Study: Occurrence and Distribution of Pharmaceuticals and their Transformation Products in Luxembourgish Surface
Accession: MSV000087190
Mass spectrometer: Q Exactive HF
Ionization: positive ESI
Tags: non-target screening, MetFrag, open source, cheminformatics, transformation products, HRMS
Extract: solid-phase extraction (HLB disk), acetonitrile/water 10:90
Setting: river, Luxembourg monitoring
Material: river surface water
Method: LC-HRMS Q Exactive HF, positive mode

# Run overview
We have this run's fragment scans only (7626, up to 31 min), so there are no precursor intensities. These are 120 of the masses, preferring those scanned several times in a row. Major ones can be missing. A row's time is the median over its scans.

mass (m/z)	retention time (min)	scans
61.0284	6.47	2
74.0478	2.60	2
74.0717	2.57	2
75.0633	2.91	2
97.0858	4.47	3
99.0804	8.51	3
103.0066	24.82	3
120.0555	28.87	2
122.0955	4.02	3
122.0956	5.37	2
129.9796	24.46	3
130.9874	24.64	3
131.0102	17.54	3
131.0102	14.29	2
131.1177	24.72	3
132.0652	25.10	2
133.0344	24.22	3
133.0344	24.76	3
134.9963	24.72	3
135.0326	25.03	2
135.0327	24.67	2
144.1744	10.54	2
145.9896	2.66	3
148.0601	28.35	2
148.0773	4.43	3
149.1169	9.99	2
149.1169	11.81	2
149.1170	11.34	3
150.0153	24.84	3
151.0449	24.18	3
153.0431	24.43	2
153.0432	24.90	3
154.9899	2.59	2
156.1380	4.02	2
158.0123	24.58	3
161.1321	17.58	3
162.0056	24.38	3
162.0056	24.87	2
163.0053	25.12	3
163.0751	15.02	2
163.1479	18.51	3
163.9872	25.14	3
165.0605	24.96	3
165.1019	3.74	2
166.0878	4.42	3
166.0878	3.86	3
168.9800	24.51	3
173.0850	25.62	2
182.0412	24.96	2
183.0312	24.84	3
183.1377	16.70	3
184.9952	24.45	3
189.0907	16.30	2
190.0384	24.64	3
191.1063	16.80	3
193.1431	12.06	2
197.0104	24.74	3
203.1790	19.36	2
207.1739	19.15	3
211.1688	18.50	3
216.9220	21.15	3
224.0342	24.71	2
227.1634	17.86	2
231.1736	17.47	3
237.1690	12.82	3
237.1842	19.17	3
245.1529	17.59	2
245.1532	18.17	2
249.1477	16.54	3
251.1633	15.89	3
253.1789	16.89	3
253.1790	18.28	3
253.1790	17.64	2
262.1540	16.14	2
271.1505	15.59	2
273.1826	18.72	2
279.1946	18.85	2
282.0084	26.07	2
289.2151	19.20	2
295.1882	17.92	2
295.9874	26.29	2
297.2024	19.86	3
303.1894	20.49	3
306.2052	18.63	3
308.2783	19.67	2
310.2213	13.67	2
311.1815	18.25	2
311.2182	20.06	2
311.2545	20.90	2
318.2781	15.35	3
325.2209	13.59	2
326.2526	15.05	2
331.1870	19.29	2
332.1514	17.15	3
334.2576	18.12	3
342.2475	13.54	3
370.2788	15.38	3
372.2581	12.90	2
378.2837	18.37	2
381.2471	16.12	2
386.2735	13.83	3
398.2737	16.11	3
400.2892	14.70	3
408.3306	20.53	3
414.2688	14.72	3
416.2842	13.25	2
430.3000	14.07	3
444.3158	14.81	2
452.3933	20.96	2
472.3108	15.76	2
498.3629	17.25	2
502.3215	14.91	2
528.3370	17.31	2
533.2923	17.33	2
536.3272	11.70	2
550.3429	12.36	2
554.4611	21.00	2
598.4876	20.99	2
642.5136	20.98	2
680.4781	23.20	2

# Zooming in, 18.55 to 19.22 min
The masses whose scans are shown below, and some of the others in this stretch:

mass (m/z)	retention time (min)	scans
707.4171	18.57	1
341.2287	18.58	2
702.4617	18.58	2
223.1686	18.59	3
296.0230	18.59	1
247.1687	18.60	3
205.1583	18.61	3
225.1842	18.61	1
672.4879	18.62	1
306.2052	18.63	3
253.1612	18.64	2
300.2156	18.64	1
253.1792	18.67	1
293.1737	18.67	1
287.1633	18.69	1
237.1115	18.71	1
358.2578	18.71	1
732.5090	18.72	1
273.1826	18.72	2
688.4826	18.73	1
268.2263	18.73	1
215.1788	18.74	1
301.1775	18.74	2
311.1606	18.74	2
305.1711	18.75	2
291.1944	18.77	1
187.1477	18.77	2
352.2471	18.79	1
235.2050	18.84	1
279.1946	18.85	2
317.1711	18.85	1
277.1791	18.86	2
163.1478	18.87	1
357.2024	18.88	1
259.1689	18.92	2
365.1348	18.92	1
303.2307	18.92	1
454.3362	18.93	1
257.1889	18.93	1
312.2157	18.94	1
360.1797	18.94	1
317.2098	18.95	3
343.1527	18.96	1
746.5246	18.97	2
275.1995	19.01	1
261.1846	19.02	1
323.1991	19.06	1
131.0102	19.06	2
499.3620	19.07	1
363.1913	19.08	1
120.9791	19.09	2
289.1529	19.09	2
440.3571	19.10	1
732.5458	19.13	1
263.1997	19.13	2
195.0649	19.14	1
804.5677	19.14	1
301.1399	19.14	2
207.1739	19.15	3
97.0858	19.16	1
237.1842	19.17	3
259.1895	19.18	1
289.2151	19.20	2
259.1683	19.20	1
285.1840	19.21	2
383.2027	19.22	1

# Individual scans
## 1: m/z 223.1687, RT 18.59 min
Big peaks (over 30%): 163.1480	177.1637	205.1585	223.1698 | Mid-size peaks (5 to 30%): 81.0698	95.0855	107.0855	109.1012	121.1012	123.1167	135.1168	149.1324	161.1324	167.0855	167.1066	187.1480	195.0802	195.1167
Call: Level 3: related to the [M+H-H2O]+ ion of 5-(6-Methyl-6-hydroxyheptyl)furan-2(5H)-one, CC(C)(O)CCCCCC1C=CC(=O)O1, with +C2H4 (+28.0313 Da). That gives C14H23O2+. The link is tentative.
Peak assignments:
223.1698: precursor
205.1585: C14H21O+ (loss of H2O)
187.1480: C14H19+ (loss of 2 H2O)
177.1637: C13H21+ (loss of CH2O2)
167.1066: C10H15O2+ (loss of C4H8)
163.1480: C12H19+ (loss of C2H4O2)
161.1324: C12H17+ (loss of C2H6O2)
149.1324: C11H17+ (loss of C3H6O2)
135.1168: C10H15+ (loss of C4H8O2)
123.1167: C9H15+
121.1012: C9H13+
109.1012: C8H13+
107.0855: C8H11+
95.0855: C7H11+
81.0698: C6H9+

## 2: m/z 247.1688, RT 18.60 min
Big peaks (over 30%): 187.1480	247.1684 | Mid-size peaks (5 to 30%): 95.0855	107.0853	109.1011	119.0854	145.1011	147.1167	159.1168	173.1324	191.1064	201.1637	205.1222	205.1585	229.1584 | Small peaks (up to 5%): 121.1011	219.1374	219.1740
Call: Composition C16H23O2+; not identified further.
Peak assignments:
247.1684: precursor
229.1584: C16H21O+ (loss of H2O)
219.1740: C15H23O+ (loss of CO)
219.1374: C14H19O2+ (loss of C2H4)
205.1585: C14H21O+ (loss of C2H2O)
205.1222: C13H17O2+ (loss of C3H6)
201.1637: C15H21+ (loss of CH2O2)
191.1064: C12H15O2+ (loss of C4H8)
187.1480: C14H19+ (loss of C2H4O2)
173.1324: C13H17+ (loss of C3H6O2)
159.1168: C12H15+ (loss of C4H8O2)
147.1167: C11H15+
145.1011: C11H13+
121.1011: C9H13+
119.0854: C9H11+
109.1011: C8H13+
107.0853: C8H11+
95.0855: C7H11+

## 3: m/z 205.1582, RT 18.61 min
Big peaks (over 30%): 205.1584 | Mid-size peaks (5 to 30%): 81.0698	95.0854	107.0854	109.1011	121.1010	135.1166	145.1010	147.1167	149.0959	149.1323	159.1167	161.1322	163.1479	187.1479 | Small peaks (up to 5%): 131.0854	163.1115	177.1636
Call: Composition C14H21O+; not identified further.
Peak assignments:
205.1584: precursor
187.1479: C14H19+ (loss of H2O)
177.1636: C13H21+ (loss of CO)
163.1479: C12H19+ (loss of C2H2O)
163.1115: C11H15O+ (loss of C3H6)
161.1322: C12H17+ (loss of C2H4O)
159.1167: C12H15+ (loss of C2H6O)
149.1323: C11H17+ (loss of C3H4O)
149.0959: C10H13O+ (loss of C4H8)
147.1167: C11H15+ (loss of C3H6O)
145.1010: C11H13+ (loss of C3H8O)
135.1166: C10H15+ (loss of C4H6O)
131.0854: C10H11+ (loss of C4H10O)
121.1010: C9H13+ (loss of C5H8O)
109.1011: C8H13+ (loss of C6H8O)
107.0854: C8H11+ (loss of C6H10O)
95.0854: C7H11+
81.0698: C6H9+

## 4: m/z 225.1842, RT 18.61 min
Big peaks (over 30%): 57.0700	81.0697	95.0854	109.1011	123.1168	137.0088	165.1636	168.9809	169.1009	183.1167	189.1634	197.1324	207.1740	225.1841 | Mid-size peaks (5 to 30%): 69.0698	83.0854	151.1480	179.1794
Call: Composition C14H25O2+; not identified further.
Peak assignments:
225.1841: precursor
207.1740: C14H23O+ (loss of H2O)
189.1634: C14H21+ (loss of 2 H2O)
179.1794: C13H23+ (loss of CH2O2)
165.1636: C12H21+ (loss of C2H4O2)
151.1480: C11H19+ (loss of C3H6O2)
123.1168: C9H15+
109.1011: C8H13+
95.0854: C7H11+
83.0854: C6H11+
81.0697: C6H9+
69.0698: C5H9+
57.0700: C4H9+

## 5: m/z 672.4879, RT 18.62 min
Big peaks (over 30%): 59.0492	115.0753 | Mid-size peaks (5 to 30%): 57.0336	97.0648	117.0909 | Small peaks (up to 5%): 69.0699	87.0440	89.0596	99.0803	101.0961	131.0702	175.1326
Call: C33H70NO12+; most likely C33H66O12 as [M+NH4]+. No structure assigned. Likely class: Organooxygen compounds.
Peak assignments:
175.1326: C9H19O3+
131.0702: C6H11O3+
117.0909: C6H13O2+
115.0753: C6H11O2+
99.0803: C6H11O+
97.0648: C6H9O+
59.0492: C3H7O+
57.0336: C3H5O+
Possible structures for C33H66O12 [M+NH4]+ (probability):
CC(O)COC(C)COC(C)COC(C)COC(C)COC(C)COC(C)COC(C)COC(C)COC(C)COCC1CO1 (in silico), p=8%
CC(CO)OCC(C)OCC(C)OCC(C)OCC(C)OCC(C)OCC(C)OCC(C)OCC(C)OCC(C)OCC1CO1 (in silico), p=3%
other, p=89%

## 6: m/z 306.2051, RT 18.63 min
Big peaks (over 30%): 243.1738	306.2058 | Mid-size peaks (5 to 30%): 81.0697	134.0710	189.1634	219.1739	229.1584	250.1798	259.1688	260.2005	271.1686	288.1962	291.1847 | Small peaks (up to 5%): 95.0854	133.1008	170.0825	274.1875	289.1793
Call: Tentative composition C18H28NO3+. A better scan would help confirm this.
Peak assignments:
306.2058: precursor
289.1793: C18H25O3+ (loss of NH3)
288.1962: C18H26NO2+ (loss of H2O)
271.1686: C18H23O2+ (loss of H2O + NH3)
260.2005: C17H26NO+ (loss of CH2O2)
259.1688: C17H23O2+ (loss of CH5NO)
250.1798: C15H24NO2+ (loss of C3H4O)
243.1738: C17H23O+ (loss of CH5NO2)
229.1584: C16H21O+ (loss of C2H7NO2)
219.1739: C15H23O+ (loss of C3H5NO2)
189.1634: C14H21+
133.1008: C10H13+
95.0854: C7H11+
81.0697: C6H9+

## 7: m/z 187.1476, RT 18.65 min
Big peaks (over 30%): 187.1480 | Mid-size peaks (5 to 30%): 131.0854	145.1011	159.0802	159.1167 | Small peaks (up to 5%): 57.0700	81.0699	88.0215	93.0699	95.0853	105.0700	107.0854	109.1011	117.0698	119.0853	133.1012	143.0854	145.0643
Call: Composition C14H19+; not identified further.
Peak assignments:
187.1480: precursor
159.1167: C12H15+ (loss of C2H4)
145.1011: C11H13+ (loss of C3H6)
143.0854: C11H11+ (loss of C3H8)
133.1012: C10H13+ (loss of C4H6)
131.0854: C10H11+ (loss of C4H8)
119.0853: C9H11+ (loss of C5H8)
117.0698: C9H9+ (loss of C5H10)
109.1011: C8H13+ (loss of C6H6)
107.0854: C8H11+ (loss of C6H8)
105.0700: C8H9+ (loss of C6H10)
95.0853: C7H11+ (loss of C7H8)
93.0699: C7H9+ (loss of C7H10)
81.0699: C6H9+
57.0700: C4H9+

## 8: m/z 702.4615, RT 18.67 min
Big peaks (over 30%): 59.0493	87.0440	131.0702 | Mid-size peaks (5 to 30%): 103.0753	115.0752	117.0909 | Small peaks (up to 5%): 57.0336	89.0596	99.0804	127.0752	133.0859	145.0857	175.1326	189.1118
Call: C33H68NO14+; most likely C33H64O14 as [M+NH4]+. No structure assigned. Likely class: Carboxylic acids and derivatives.
Peak assignments:
131.0702: C6H11O3+
117.0909: C6H13O2+
115.0752: C6H11O2+
103.0753: C5H11O2+
87.0440: C4H7O2+
59.0493: C3H7O+

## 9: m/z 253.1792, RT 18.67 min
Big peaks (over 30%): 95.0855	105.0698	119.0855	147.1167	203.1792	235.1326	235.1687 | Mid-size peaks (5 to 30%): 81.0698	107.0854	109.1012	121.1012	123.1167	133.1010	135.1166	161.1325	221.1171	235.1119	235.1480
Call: C15H25O3+; most likely C15H24O3 as [M+H]+. No structure assigned.
Peak assignments:
235.1687: C15H23O2+ (loss of H2O)
161.1325: C12H17+ (loss of C3H8O3)
147.1167: C11H15+
135.1166: C10H15+
133.1010: C10H13+
123.1167: C9H15+
121.1012: C9H13+
119.0855: C9H11+
109.1012: C8H13+
107.0854: C8H11+
105.0698: C8H9+
95.0855: C7H11+
81.0698: C6H9+

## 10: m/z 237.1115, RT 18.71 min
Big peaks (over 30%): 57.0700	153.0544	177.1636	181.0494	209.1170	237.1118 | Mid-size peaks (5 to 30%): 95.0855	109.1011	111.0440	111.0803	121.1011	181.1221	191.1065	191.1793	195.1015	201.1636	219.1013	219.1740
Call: Composition C13H17O4+; not identified further.
Peak assignments:
237.1118: precursor
219.1013: C13H15O3+ (loss of H2O)
209.1170: C12H17O3+ (loss of CO)
195.1015: C11H15O3+ (loss of C2H2O)
191.1065: C12H15O2+ (loss of CH2O2)
181.1221: C11H17O2+ (loss of C2O2)
181.0494: C9H9O4+ (loss of C4H8)
153.0544: C8H9O3+ (loss of C5H8O)
121.1011: C9H13+
111.0803: C7H11O+
111.0440: C6H7O2+
109.1011: C8H13+
95.0855: C7H11+
57.0700: C4H9+

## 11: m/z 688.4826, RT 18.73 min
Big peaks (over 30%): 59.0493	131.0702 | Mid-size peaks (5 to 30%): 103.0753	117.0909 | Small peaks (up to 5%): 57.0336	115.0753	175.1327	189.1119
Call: C33H70NO13+; most likely C33H66O13 as [M+NH4]+. No structure assigned. Likely class: Organooxygen compounds.
Peak assignments:
131.0702: C6H11O3+
117.0909: C6H13O2+
103.0753: C5H11O2+
59.0493: C3H7O+
57.0336: C3H5O+
Possible structures for C33H66O13 [M+NH4]+ (probability):
CC(O)COC(C)COC(C)COC(C)COC(C)COC(C)COC(C)COC(C)COC(C)COC(C)COC(C)C(=O)O (in silico), p=10%
CC(O)COC(C)COC(C)COC(C)COC(C)COC(C)COC(C)COC(C)COC(C)COC(C)COCCC(=O)O, p=8%
other, p=82%

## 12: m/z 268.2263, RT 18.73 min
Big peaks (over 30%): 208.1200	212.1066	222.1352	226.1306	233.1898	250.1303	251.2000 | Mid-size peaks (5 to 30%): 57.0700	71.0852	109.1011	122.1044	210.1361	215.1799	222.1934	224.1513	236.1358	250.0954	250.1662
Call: Composition C16H30NO2+; not identified further.

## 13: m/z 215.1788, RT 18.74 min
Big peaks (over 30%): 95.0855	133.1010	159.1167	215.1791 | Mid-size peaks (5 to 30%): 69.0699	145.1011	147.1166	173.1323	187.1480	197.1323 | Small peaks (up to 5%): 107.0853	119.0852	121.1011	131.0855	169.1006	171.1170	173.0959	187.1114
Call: Composition C16H23+; not identified further.
Peak assignments:
215.1791: precursor
187.1480: C14H19+ (loss of C2H4)
173.1323: C13H17+ (loss of C3H6)
171.1170: C13H15+ (loss of C3H8)
159.1167: C12H15+ (loss of C4H8)
147.1166: C11H15+ (loss of C5H8)
145.1011: C11H13+ (loss of C5H10)
133.1010: C10H13+ (loss of C6H10)
131.0855: C10H11+ (loss of C6H12)
121.1011: C9H13+ (loss of C7H10)
119.0852: C9H11+ (loss of C7H12)
107.0853: C8H11+
95.0855: C7H11+
69.0699: C5H9+

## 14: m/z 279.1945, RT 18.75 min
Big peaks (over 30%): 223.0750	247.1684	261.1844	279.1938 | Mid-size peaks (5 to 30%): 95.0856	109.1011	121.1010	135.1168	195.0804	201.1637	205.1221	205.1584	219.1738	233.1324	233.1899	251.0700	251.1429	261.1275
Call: Composition C17H27O3+; not identified further.
Peak assignments:
279.1938: precursor
261.1844: C17H25O2+ (loss of H2O)
247.1684: C16H23O2+ (loss of CH4O)
233.1899: C16H25O+ (loss of CH2O2)
219.1738: C15H23O+ (loss of C2H4O2)
205.1584: C14H21O+ (loss of C3H6O2)
205.1221: C13H17O2+ (loss of C4H10O)
201.1637: C15H21+ (loss of C2H6O3)
135.1168: C10H15+
121.1010: C9H13+
109.1011: C8H13+
95.0856: C7H11+

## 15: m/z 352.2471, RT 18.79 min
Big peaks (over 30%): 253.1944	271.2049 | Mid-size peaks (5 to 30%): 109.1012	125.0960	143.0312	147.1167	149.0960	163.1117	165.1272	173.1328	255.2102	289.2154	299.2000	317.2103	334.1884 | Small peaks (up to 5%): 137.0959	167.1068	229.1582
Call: C20H34NO4+; most likely C20H30O4 as [M+NH4]+. No structure assigned.
Peak assignments:
317.2103: C20H29O3+ (loss of H2O + NH3)
299.2000: C20H27O2+ (loss of 2 H2O + NH3)
289.2154: C19H29O2+ (loss of CH5NO2)
271.2049: C19H27O+
255.2102: C19H27+
253.1944: C19H25+
173.1328: C13H17+
167.1068: C10H15O2+
165.1272: C11H17O+
163.1117: C11H15O+
149.0960: C10H13O+
147.1167: C11H15+
137.0959: C9H13O+
125.0960: C8H13O+
109.1012: C8H13+

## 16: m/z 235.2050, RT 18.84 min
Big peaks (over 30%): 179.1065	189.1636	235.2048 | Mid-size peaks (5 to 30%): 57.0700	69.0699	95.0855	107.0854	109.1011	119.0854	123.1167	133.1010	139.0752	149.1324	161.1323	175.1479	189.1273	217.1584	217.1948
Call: Composition C16H27O+; not identified further.
Peak assignments:
235.2048: precursor
217.1948: C16H25+ (loss of H2O)
189.1636: C14H21+ (loss of C2H6O)
175.1479: C13H19+ (loss of C3H8O)
161.1323: C12H17+ (loss of C4H10O)
149.1324: C11H17+ (loss of C5H10O)
133.1010: C10H13+
123.1167: C9H15+
119.0854: C9H11+
109.1011: C8H13+
107.0854: C8H11+
95.0855: C7H11+
69.0699: C5H9+
57.0700: C4H9+

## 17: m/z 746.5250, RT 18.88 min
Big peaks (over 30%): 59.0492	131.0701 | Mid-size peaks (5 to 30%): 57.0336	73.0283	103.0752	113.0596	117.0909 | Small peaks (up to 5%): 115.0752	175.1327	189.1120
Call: [M+NH4]+ of C36H72O14; best candidate, uncertain: CC(O)COC(C)COC(C)COC(C)COC(C)COC(C)COC(C)COC(C)COC(C)COC(C)COC(C)COCCC(=O)O.
Peak assignments:
175.1327: C9H19O3+
131.0701: C6H11O3+
117.0909: C6H13O2+
113.0596: C6H9O2+
103.0752: C5H11O2+
73.0283: C3H5O2+
59.0492: C3H7O+
57.0336: C3H5O+
Possible structures for C36H72O14 [M+NH4]+ (probability):
CC(O)COC(C)COC(C)COC(C)COC(C)COC(C)COC(C)COC(C)COC(C)COC(C)COC(C)COCCC(=O)O, p=66%
other, p=34%

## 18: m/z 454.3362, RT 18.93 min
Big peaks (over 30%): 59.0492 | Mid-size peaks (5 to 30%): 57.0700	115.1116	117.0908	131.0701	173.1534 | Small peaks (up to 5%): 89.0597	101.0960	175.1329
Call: C22H48NO8+; most likely C22H44O8 as [M+NH4]+. No structure assigned. Likely class: Organooxygen compounds.
Peak assignments:
173.1534: C10H21O2+
131.0701: C6H11O3+
117.0908: C6H13O2+
115.1116: C7H15O+
59.0492: C3H7O+
57.0700: C4H9+

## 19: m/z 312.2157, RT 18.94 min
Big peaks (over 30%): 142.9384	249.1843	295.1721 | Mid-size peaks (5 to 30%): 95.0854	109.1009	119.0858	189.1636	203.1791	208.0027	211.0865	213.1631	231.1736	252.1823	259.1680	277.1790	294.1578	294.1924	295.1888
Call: Tentative composition C17H30NO4+.

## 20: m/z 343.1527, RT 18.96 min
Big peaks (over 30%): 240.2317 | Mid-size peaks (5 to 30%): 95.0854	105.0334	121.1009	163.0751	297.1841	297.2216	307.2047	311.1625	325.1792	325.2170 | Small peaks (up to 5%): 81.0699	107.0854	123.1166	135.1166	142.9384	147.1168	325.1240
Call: Fragments with one fitting formula: 121.1009 C9H13+, 95.0854 C7H11+. Formula: undetermined. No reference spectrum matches.

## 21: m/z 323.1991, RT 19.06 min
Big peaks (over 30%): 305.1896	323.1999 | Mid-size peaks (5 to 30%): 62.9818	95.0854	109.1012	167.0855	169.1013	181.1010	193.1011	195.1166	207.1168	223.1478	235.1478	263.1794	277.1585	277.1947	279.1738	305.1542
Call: Tentative composition C22H27O2+.
Peak assignments:
323.1999: precursor
305.1896: C22H25O+ (loss of H2O)
279.1738: C20H23O+ (loss of C2H4O)
277.1947: C21H25+ (loss of CH2O2)
277.1585: C20H21O+ (loss of C2H6O)
263.1794: C20H23+ (loss of C2H4O2)
235.1478: C18H19+ (loss of C4H8O2)
223.1478: C17H19+
207.1168: C16H15+
195.1166: C15H15+
193.1011: C15H13+
181.1010: C14H13+
169.1013: C13H13+
167.0855: C13H11+
109.1012: C8H13+
95.0854: C7H11+

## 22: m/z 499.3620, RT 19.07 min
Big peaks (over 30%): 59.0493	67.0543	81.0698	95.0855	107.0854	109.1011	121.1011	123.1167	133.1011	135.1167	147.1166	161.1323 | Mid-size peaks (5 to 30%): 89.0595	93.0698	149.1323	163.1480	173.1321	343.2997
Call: Formula candidates: C28H51O7+ 0.65. The first would be C28H50O7 as [M+H]+. If C28H51O7+: peaks explained: 173.1321 C13H17+, 163.1480 C12H19+, 161.1323 C12H17+, 149.1323 C11H17+, 147.1166 C11H15+, 135.1167 C10H15+, 133.1011 C10H13+, 123.1167 C9H15+, 121.1011 C9H13+, 109.1011 C8H13+, 107.0854 C8H11+, 95.0855 C7H11+, 93.0698 C7H9+, 81.0698 C6H9+, 67.0543 C5H7+, 59.0493 C3H7O+. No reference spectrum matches.

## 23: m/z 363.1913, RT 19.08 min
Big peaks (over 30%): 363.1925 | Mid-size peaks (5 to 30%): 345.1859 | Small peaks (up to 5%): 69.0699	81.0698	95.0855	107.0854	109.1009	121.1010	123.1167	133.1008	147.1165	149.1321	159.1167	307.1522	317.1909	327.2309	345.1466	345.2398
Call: Fragments with one fitting formula: 159.1167 C12H15+, 149.1321 C11H17+, 147.1165 C11H15+, 133.1008 C10H13+, 123.1167 C9H15+, 121.1010 C9H13+, 109.1009 C8H13+, 107.0854 C8H11+, 95.0855 C7H11+, 81.0698 C6H9+, 69.0699 C5H9+. Formula: undetermined. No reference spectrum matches.

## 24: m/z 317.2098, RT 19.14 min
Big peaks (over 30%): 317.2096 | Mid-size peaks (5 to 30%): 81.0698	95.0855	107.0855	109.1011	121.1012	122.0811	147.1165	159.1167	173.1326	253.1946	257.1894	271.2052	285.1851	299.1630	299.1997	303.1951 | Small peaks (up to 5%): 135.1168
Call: Tentative composition C20H29O3+.
Peak assignments:
317.2096: precursor
303.1951: C19H27O3+ (loss of CH2)
299.1997: C20H27O2+ (loss of H2O)
285.1851: C19H25O2+ (loss of CH4O)
271.2052: C19H27O+ (loss of CH2O2)
257.1894: C18H25O+ (loss of C2H4O2)
253.1946: C19H25+ (loss of CH2O2 + H2O)
173.1326: C13H17+
159.1167: C12H15+
147.1165: C11H15+
135.1168: C10H15+
121.1012: C9H13+
109.1011: C8H13+
107.0855: C8H11+
95.0855: C7H11+
81.0698: C6H9+

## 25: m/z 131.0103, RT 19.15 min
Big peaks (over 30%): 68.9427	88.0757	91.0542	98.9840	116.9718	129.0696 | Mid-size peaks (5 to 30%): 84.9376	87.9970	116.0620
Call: Likely inorganic or metal-containing ion. A better scan would help confirm this.

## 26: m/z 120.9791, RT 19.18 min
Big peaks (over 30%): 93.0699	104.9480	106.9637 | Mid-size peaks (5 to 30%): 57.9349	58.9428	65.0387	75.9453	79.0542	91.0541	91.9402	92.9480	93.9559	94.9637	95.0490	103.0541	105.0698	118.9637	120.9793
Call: Likely inorganic or metal-containing ion.

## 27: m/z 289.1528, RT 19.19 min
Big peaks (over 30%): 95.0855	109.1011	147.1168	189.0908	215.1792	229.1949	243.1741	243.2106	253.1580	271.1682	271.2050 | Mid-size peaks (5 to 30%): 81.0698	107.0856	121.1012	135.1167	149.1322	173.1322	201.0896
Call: Fragments with one fitting formula: 173.1322 C13H17+, 149.1322 C11H17+, 147.1168 C11H15+, 135.1167 C10H15+, 121.1012 C9H13+, 109.1011 C8H13+, 107.0856 C8H11+, 95.0855 C7H11+, 81.0698 C6H9+. Formula: undetermined. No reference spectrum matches.

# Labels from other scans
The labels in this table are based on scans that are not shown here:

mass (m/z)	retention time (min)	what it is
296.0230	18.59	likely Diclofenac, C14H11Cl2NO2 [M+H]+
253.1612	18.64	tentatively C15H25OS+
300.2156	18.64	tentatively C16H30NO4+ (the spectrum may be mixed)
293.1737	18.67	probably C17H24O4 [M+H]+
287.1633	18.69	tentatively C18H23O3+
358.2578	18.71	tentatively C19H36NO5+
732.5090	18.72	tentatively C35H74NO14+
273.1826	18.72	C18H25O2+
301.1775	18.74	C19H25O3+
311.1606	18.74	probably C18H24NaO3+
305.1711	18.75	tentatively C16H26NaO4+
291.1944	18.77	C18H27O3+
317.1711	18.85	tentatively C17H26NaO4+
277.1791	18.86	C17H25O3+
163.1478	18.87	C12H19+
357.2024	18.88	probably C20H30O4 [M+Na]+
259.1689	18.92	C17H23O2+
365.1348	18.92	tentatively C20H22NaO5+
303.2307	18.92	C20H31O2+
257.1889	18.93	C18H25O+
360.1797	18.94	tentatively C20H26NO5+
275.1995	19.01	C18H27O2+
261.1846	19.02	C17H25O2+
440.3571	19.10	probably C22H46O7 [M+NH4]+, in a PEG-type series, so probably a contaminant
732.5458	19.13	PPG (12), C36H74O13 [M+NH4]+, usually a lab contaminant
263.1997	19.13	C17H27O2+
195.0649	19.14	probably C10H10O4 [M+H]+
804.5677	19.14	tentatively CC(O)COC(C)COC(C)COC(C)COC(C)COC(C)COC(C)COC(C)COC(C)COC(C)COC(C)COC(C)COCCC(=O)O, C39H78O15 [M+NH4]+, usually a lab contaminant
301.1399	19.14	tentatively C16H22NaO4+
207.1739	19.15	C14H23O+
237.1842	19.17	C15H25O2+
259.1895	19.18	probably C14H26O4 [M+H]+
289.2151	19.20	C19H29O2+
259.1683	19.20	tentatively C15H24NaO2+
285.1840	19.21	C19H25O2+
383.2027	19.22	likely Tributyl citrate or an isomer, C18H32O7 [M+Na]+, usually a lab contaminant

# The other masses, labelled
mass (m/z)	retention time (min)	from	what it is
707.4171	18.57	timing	probably [M+Na]+ of the molecule that gives 702.4617 (C33H64O14)
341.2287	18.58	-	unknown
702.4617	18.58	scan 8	probably C33H64O14 [M+NH4]+
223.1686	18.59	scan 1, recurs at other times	C14H23O2+ (perhaps background, or a peak's tail)
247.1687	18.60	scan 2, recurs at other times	C16H23O2+ (perhaps background, or a peak's tail)
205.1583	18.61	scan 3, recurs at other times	C14H21O+ (perhaps background, or a peak's tail)
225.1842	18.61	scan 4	C14H25O2+
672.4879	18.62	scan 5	probably C33H66O12 [M+NH4]+
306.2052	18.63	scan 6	tentatively C18H28NO3+
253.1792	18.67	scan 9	probably C15H24O3 [M+H]+
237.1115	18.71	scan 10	C13H17O4+
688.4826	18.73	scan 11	probably C33H66O13 [M+NH4]+
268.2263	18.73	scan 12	probably C16H30NO2+
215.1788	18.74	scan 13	C16H23+
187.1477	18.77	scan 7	C14H19+
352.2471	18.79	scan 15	probably C20H30O4 [M+NH4]+
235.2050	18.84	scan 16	C16H27O+
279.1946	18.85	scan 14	C17H27O3+
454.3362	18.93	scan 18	probably C22H44O8 [M+NH4]+, in a PEG-type series, so probably a contaminant
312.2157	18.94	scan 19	tentatively C17H30NO4+
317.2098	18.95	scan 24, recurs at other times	tentatively C20H29O3+ (perhaps background, or a peak's tail)
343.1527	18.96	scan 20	unknown
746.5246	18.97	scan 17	tentatively CC(O)COC(C)COC(C)COC(C)COC(C)COC(C)COC(C)COC(C)COC(C)COC(C)COC(C)COCCC(=O)O, C36H72O14 [M+NH4]+, usually a lab contaminant
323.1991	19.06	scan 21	tentatively C22H27O2+
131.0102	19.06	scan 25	probably an inorganic or metal-containing ion
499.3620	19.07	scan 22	unknown
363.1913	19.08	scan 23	unknown
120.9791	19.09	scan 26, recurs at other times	probably an inorganic or metal-containing ion (perhaps background, or a peak's tail)
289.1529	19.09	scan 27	unknown
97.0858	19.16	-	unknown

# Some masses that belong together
- At 18.58 min, 2 masses probably come from one molecule, C33H64O14: 702.4617 [M+NH4]+ and 707.4171 [M+Na]+.